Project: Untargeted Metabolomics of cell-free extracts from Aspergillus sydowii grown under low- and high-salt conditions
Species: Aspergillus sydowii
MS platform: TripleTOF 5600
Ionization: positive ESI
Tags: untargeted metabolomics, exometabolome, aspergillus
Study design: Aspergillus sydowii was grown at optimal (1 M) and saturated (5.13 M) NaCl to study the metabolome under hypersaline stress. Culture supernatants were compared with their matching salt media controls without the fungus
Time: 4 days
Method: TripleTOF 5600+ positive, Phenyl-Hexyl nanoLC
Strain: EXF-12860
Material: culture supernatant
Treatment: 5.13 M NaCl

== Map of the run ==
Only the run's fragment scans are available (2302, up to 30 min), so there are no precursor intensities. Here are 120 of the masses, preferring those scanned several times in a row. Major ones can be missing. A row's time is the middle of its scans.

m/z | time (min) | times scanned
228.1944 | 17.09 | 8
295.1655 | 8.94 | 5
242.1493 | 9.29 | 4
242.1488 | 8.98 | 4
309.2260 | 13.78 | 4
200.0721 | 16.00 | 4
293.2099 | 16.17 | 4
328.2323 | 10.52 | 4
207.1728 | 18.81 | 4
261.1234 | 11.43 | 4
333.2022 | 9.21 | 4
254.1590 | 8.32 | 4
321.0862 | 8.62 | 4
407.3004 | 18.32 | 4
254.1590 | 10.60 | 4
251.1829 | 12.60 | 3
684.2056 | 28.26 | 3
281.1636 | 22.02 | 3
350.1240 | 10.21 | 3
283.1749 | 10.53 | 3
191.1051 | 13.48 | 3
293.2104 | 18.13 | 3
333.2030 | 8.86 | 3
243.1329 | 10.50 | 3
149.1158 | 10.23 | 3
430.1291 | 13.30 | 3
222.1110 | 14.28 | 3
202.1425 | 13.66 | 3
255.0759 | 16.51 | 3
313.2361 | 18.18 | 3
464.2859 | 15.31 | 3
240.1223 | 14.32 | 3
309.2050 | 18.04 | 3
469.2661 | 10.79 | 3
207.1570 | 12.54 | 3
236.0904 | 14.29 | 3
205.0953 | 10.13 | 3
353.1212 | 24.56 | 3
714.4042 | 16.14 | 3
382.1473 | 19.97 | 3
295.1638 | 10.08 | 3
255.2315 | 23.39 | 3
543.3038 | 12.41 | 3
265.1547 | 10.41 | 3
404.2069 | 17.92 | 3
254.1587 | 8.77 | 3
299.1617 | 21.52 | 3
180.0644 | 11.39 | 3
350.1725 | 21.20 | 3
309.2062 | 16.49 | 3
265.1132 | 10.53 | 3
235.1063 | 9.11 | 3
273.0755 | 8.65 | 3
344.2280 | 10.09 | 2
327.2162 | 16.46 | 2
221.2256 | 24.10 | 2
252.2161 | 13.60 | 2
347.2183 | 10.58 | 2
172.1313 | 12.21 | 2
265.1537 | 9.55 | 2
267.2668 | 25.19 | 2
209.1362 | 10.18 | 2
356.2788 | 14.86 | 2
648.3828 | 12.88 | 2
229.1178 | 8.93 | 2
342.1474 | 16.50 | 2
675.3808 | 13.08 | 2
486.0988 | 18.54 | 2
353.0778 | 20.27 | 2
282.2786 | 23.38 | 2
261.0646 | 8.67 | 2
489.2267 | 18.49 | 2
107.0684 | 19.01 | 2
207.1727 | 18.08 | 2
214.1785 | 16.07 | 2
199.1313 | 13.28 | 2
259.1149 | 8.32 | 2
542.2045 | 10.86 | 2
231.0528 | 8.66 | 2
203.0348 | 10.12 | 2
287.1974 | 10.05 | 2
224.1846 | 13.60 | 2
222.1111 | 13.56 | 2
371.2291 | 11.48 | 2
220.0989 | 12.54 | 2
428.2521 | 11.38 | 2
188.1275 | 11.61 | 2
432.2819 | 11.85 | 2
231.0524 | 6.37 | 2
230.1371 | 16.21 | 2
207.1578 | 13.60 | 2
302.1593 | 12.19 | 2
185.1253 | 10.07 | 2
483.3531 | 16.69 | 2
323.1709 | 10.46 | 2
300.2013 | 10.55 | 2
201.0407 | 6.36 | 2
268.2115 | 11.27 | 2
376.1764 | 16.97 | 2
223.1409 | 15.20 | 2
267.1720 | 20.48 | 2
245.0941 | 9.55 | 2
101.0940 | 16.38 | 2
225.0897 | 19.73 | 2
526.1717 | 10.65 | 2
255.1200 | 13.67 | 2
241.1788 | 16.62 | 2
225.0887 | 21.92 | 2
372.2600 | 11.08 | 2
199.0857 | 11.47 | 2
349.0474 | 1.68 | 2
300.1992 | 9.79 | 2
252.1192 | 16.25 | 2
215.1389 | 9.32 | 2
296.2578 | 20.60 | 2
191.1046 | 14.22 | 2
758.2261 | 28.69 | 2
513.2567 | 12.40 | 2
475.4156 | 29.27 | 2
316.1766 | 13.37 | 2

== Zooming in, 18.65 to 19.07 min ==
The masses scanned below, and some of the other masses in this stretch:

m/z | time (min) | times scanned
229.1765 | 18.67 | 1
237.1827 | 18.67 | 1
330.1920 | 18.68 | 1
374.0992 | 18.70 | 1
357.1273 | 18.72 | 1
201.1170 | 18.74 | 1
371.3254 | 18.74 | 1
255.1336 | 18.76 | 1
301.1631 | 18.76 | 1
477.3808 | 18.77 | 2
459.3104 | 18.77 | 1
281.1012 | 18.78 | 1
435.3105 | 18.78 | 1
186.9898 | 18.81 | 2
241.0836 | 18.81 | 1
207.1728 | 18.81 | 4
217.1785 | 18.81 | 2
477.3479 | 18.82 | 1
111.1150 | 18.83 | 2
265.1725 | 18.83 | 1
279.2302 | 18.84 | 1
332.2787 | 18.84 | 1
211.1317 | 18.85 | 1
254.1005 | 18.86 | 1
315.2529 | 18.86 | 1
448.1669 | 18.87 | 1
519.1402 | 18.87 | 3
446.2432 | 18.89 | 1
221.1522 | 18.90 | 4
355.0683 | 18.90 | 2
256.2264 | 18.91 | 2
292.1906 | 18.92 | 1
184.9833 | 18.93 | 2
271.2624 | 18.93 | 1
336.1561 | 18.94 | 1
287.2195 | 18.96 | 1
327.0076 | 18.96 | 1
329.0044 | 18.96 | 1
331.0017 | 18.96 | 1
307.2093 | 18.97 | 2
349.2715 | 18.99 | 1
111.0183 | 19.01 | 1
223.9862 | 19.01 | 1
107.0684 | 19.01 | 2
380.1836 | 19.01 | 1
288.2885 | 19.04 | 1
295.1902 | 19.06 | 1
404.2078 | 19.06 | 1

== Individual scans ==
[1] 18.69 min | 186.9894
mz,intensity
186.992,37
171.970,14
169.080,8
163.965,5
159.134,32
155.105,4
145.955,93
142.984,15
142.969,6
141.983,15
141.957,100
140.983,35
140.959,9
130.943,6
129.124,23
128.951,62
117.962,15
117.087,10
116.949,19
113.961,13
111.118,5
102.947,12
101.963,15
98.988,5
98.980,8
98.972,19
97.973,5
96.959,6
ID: Reads as inorganic or metal-containing ion. Confidence 0.80.

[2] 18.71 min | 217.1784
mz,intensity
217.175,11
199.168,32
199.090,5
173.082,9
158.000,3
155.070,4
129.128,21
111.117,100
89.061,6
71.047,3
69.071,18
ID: C12H25O3+; most likely C12H24O3 as [M+H]+. No structure assigned. Confidence 0.94.
Structure candidates for C12H24O3 [M+H]+, most likely first:
- 0.20 CC(C)C(=O)OCC(C)(C)C(O)C(C)C
- 0.03 3-hydroxy-2,4,4-trimethylpentyl 2-methylpropanoate, CC(C)C(=O)OCC(C)C(O)C(C)(C)C
- 0.03 Propanoic acid, 2-methyl-, 2-ethyl-3-hydroxyhexyl ester, CCCC(O)C(CC)COC(=O)C(C)C
- 0.74 none of these
Fragment ions:
- 69.071 C5H9+ loss of C7H16O3
- 111.117 C8H15+ loss of C4H10O3
- 129.128 C8H17O+ loss of C4H8O2
- 199.168 C12H23O2+ loss of H2O

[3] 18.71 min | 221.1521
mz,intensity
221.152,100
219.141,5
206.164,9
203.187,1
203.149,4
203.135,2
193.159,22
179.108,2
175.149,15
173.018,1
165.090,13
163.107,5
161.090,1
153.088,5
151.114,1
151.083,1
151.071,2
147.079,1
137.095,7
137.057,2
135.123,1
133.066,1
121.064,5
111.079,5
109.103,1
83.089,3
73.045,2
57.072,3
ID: C14H21O2+; most likely C14H20O2 as [M+H]+. No structure assigned. Confidence 0.92.
Structure candidates for C14H20O2 [M+H]+, most likely first:
- 0.14 2,6-Di-tert-butyl-1,4-benzoquinone, CC(C)(C)C1=CC(=O)C=C(C(C)(C)C)C1=O
- 0.11 3,5-Di-tert-butyl-o-benzoquinone, CC(C)(C)C1=CC(=O)C(=O)C(C(C)(C)C)=C1
- 0.05 CC(C)(C)C1=CC(=O)C(C(C)(C)C)=CC1=O
- 0.70 none of these
Fragment ions:
- 57.072 C4H9+ loss of C10H12O2
- 109.103 C8H13+ loss of C6H8O2
- 111.079 C7H11O+ loss of C7H10O
- 121.064 C8H9O+ loss of C6H12O
- 133.066 C9H9O+ loss of C5H12O
- 137.095 C9H13O+ loss of C5H8O
- 147.079 C10H11O+ loss of C4H10O
- 165.090 C10H13O2+ loss of C4H8
- 175.149 C13H19+ loss of CH2O2
- 179.108 C11H15O2+ loss of C3H6
- 193.159 C13H21O+ loss of CO
- 221.152 precursor

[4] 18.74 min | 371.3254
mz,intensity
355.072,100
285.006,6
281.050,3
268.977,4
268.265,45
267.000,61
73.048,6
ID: Reads as siloxane background ion. Confidence 0.95.

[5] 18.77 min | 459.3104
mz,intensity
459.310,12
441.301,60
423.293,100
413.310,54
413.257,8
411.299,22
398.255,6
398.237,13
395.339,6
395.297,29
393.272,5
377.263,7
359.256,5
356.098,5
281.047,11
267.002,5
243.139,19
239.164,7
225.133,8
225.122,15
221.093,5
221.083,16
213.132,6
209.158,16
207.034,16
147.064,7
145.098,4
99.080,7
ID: Best ion formula, uncertain: C28H43O5+. Confidence 0.83.
Fragment ions:
- 99.080 C6H11O+
- 147.064 C6H11O4+
- 221.083 C12H13O4+
- 239.164 C14H23O3+
- 243.139 C16H19O2+
- 359.256 C23H35O3+ loss of C5H8O2
- 395.297 C27H39O2+ loss of CH2O2 + H2O
- 413.310 C27H41O3+ loss of CH2O2
- 423.293 C28H39O3+ loss of 2 H2O
- 441.301 C28H41O4+ loss of H2O
- 459.310 precursor

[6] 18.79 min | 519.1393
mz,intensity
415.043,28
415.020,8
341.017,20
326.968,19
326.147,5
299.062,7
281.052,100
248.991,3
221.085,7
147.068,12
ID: Reads as siloxane background ion. Confidence 0.95.

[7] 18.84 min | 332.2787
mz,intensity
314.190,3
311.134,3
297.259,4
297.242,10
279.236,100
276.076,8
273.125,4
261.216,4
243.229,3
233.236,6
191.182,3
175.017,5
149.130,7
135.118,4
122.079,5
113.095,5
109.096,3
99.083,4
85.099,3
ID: Best ion formula, uncertain: C18H38NO4+. Confidence 0.61.
Fragment ions:
- 113.095 C7H13O+
- 135.118 C10H15+
- 279.236 C18H31O2+ loss of 2 H2O + NH3
- 297.242 C18H33O3+ loss of H2O + NH3

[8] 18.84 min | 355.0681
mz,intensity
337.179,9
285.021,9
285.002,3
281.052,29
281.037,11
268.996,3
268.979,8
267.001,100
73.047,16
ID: Reads as siloxane background ion. This scan alone may not settle the call. Confidence 0.93.

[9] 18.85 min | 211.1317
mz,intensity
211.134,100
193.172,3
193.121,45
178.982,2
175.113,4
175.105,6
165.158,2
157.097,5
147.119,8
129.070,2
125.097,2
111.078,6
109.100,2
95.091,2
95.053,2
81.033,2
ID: C12H19O3+; most likely C12H18O3 as [M+H]+. No structure assigned. Confidence 0.81.
Fragment ions:
- 81.033 C5H5O+ loss of C7H14O2
- 109.100 C8H13+ loss of C4H6O3
- 125.097 C8H13O+ loss of C4H6O2
- 129.070 C10H9+
- 147.119 C11H15+ loss of CH2O2 + H2O
- 175.113 C12H15O+ loss of 2 H2O
- 193.121 C12H17O2+ loss of H2O
- 211.134 precursor

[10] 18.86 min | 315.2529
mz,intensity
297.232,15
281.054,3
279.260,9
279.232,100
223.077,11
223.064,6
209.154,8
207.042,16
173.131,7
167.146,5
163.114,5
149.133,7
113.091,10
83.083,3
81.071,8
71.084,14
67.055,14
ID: Best ion formula, uncertain: C18H35O4+. Confidence 0.61.
Fragment ions:
- 67.055 C5H7+
- 71.084 C5H11+
- 81.071 C6H9+
- 149.133 C11H17+
- 163.114 C11H15O+
- 173.131 C13H17+
- 279.232 C18H31O2+ loss of 2 H2O

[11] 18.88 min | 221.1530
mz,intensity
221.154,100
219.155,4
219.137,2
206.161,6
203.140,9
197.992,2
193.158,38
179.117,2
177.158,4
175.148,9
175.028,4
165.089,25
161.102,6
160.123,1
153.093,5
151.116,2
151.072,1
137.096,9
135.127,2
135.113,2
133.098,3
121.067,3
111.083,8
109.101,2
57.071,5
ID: C14H21O2+; most likely C14H20O2 as [M+H]+. No structure assigned. Confidence 0.83.
Structure candidates for C14H20O2 [M+H]+, most likely first:
- 0.13 2,6-Di-tert-butyl-1,4-benzoquinone, CC(C)(C)C1=CC(=O)C=C(C(C)(C)C)C1=O
- 0.09 3,5-Di-tert-butyl-o-benzoquinone, CC(C)(C)C1=CC(=O)C(=O)C(C(C)(C)C)=C1
- 0.05 CC(C)(C)C1=CC(=O)C(C(C)(C)C)=CC1=O
- 0.73 none of these
Fragment ions:
- 57.071 C4H9+ loss of C10H12O2
- 109.101 C8H13+ loss of C6H8O2
- 111.083 C7H11O+ loss of C7H10O
- 121.067 C8H9O+ loss of C6H12O
- 137.096 C9H13O+ loss of C5H8O
- 153.093 C9H13O2+ loss of C5H8
- 175.148 C13H19+ loss of CH2O2
- 193.158 C13H21O+ loss of CO
- 221.154 precursor

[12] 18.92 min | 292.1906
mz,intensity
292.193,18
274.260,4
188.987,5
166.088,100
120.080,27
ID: [M+H]+ of C17H25NO3; best candidate, uncertain: Phe-C8:0, CCCCCCCC(=O)NC(Cc1ccccc1)C(=O)O. Confidence 0.54. Likely class: Carboxylic acids and derivatives.
Structure candidates for C17H25NO3 [M+H]+, most likely first:
- 0.54 Phe-C8:0, CCCCCCCC(=O)NC(Cc1ccccc1)C(=O)O
- 0.46 none of these
Fragment ions:
- 120.080 C8H10N+ loss of C9H16O3
- 166.088 C9H12NO2+ loss of C8H14O
- 292.193 precursor

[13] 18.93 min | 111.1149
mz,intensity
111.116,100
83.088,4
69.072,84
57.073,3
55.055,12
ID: Best ion formula, uncertain: C8H15+. Confidence 0.82.
Fragment ions:
- 55.055 C4H7+ loss of C4H8
- 69.072 C5H9+ loss of C3H6
- 111.116 precursor

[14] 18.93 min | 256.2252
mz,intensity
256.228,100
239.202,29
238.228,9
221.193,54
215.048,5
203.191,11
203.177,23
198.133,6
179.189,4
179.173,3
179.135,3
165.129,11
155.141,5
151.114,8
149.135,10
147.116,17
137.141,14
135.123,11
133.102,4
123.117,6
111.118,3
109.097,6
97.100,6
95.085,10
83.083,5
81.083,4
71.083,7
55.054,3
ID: Best ion formula, uncertain: C15H30NO2+.

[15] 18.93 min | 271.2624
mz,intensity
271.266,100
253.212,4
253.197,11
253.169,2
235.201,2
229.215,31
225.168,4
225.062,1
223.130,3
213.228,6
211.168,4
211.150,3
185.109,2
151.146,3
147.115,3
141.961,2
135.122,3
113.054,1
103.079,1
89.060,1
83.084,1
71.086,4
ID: Best ion formula, uncertain: C17H35O2+.

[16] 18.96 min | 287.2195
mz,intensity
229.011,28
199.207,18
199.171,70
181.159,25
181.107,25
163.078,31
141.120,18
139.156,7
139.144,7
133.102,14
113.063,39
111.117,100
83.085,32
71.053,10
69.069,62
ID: Tentatively 2,2,4-Trimethyl-1,3-pentadienol diisobutyrate, CC(C)C(=O)OCC(C)(C)C(OC(=O)C(C)C)C(C)C or a related isomer (C16H30O4, [M+H]+). Confidence 0.60.
Structure candidates for C16H30O4 [M+H]+, most likely first:
- 0.39 2,2,4-Trimethyl-1,3-pentadienol diisobutyrate, CC(C)C(=O)OCC(C)(C)C(OC(=O)C(C)C)C(C)C
- 0.03 2,4,4-trimethylpentane-1,3-diyl bis(2-methylpropanoate), CC(C)C(=O)OCC(C)C(OC(=O)C(C)C)C(C)(C)C
- 0.58 none of these
Fragment ions:
- 69.069 C5H9+
- 83.085 C6H11+
- 111.117 C8H15+ loss of C8H16O4
- 133.102 C10H13+
- 181.159 C12H21O+ loss of C4H10O3
- 199.171 C12H23O2+ loss of C4H8O2
- 199.207 C13H27O+ loss of C3H4O3

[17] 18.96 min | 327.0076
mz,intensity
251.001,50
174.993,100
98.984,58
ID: Best ion formula, uncertain: C9H19Cl3O4P+.

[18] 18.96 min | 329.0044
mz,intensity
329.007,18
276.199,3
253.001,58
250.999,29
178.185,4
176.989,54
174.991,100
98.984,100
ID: Best ion formula, uncertain: C9H19Cl3O4P+. The selected precursor is its M+2 isotope peak. Confidence 0.58.

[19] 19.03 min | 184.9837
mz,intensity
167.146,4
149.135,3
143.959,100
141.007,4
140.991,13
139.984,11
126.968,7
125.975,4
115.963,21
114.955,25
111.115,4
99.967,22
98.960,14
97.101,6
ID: Reads as inorganic or metal-containing ion. Confidence 0.80.

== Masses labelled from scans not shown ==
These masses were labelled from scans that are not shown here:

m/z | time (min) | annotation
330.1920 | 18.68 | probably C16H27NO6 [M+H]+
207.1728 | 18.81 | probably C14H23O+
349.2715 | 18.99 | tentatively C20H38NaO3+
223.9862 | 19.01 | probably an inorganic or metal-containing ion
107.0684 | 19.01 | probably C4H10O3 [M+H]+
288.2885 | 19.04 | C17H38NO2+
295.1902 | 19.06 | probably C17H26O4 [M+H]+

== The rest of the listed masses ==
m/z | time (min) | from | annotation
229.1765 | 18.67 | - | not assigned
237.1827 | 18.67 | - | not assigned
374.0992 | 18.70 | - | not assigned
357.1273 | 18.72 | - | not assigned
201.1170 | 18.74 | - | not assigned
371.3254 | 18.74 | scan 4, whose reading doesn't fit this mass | not assigned
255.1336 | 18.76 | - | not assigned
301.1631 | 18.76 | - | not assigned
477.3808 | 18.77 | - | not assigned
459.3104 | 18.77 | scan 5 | tentatively C28H43O5+
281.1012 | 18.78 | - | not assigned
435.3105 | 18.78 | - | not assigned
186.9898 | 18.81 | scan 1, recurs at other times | probably an inorganic or metal-containing ion (perhaps background, or a peak's tail)
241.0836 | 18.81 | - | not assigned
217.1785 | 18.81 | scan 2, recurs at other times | probably C12H24O3 [M+H]+ (perhaps background, or a peak's tail)
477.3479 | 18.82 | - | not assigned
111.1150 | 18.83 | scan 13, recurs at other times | tentatively C8H15+ (perhaps background, or a peak's tail)
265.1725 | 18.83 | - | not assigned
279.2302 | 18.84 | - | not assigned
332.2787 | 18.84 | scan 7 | tentatively C18H38NO4+
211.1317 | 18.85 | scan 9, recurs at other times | probably C12H18O3 [M+H]+ (perhaps background, or a peak's tail)
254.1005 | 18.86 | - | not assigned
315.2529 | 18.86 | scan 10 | tentatively C18H35O4+
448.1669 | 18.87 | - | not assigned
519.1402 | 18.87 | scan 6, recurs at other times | probably a siloxane background ion (perhaps background, or a peak's tail)
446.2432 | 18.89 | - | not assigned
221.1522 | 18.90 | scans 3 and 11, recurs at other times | probably C14H20O2 [M+H]+ (perhaps background, or a peak's tail)
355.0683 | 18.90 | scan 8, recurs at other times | probably a siloxane background ion (perhaps background, or a peak's tail)
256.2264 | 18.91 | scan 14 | tentatively C15H30NO2+
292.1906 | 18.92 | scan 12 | tentatively Phe-C8:0, C17H25NO3 [M+H]+
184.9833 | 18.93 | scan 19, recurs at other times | probably an inorganic or metal-containing ion (perhaps background, or a peak's tail)
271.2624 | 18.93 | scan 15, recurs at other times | tentatively C17H35O2+ (perhaps background, or a peak's tail)
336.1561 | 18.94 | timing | probably [M+2Na-H]+ of the molecule that gives 292.1906 (tentatively Phe-C8:0)
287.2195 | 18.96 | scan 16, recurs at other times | tentatively 2,2,4-Trimethyl-1,3-pentadienol diisobutyrate or an isomer, C16H30O4 [M+H]+, usually a lab contaminant (perhaps background, or a peak's tail)
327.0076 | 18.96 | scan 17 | tentatively C9H19Cl3O4P+
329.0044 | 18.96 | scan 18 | perhaps an isotope peak of C9H19Cl3O4P+
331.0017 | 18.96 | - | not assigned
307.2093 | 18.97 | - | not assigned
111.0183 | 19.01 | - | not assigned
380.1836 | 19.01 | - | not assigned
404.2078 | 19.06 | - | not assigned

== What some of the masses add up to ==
- At 18.92 min, 2 masses probably come from one molecule, tentatively Phe-C8:0 (C17H25NO3): 292.1906 [M+H]+ and 336.1561 [M+2Na-H]+.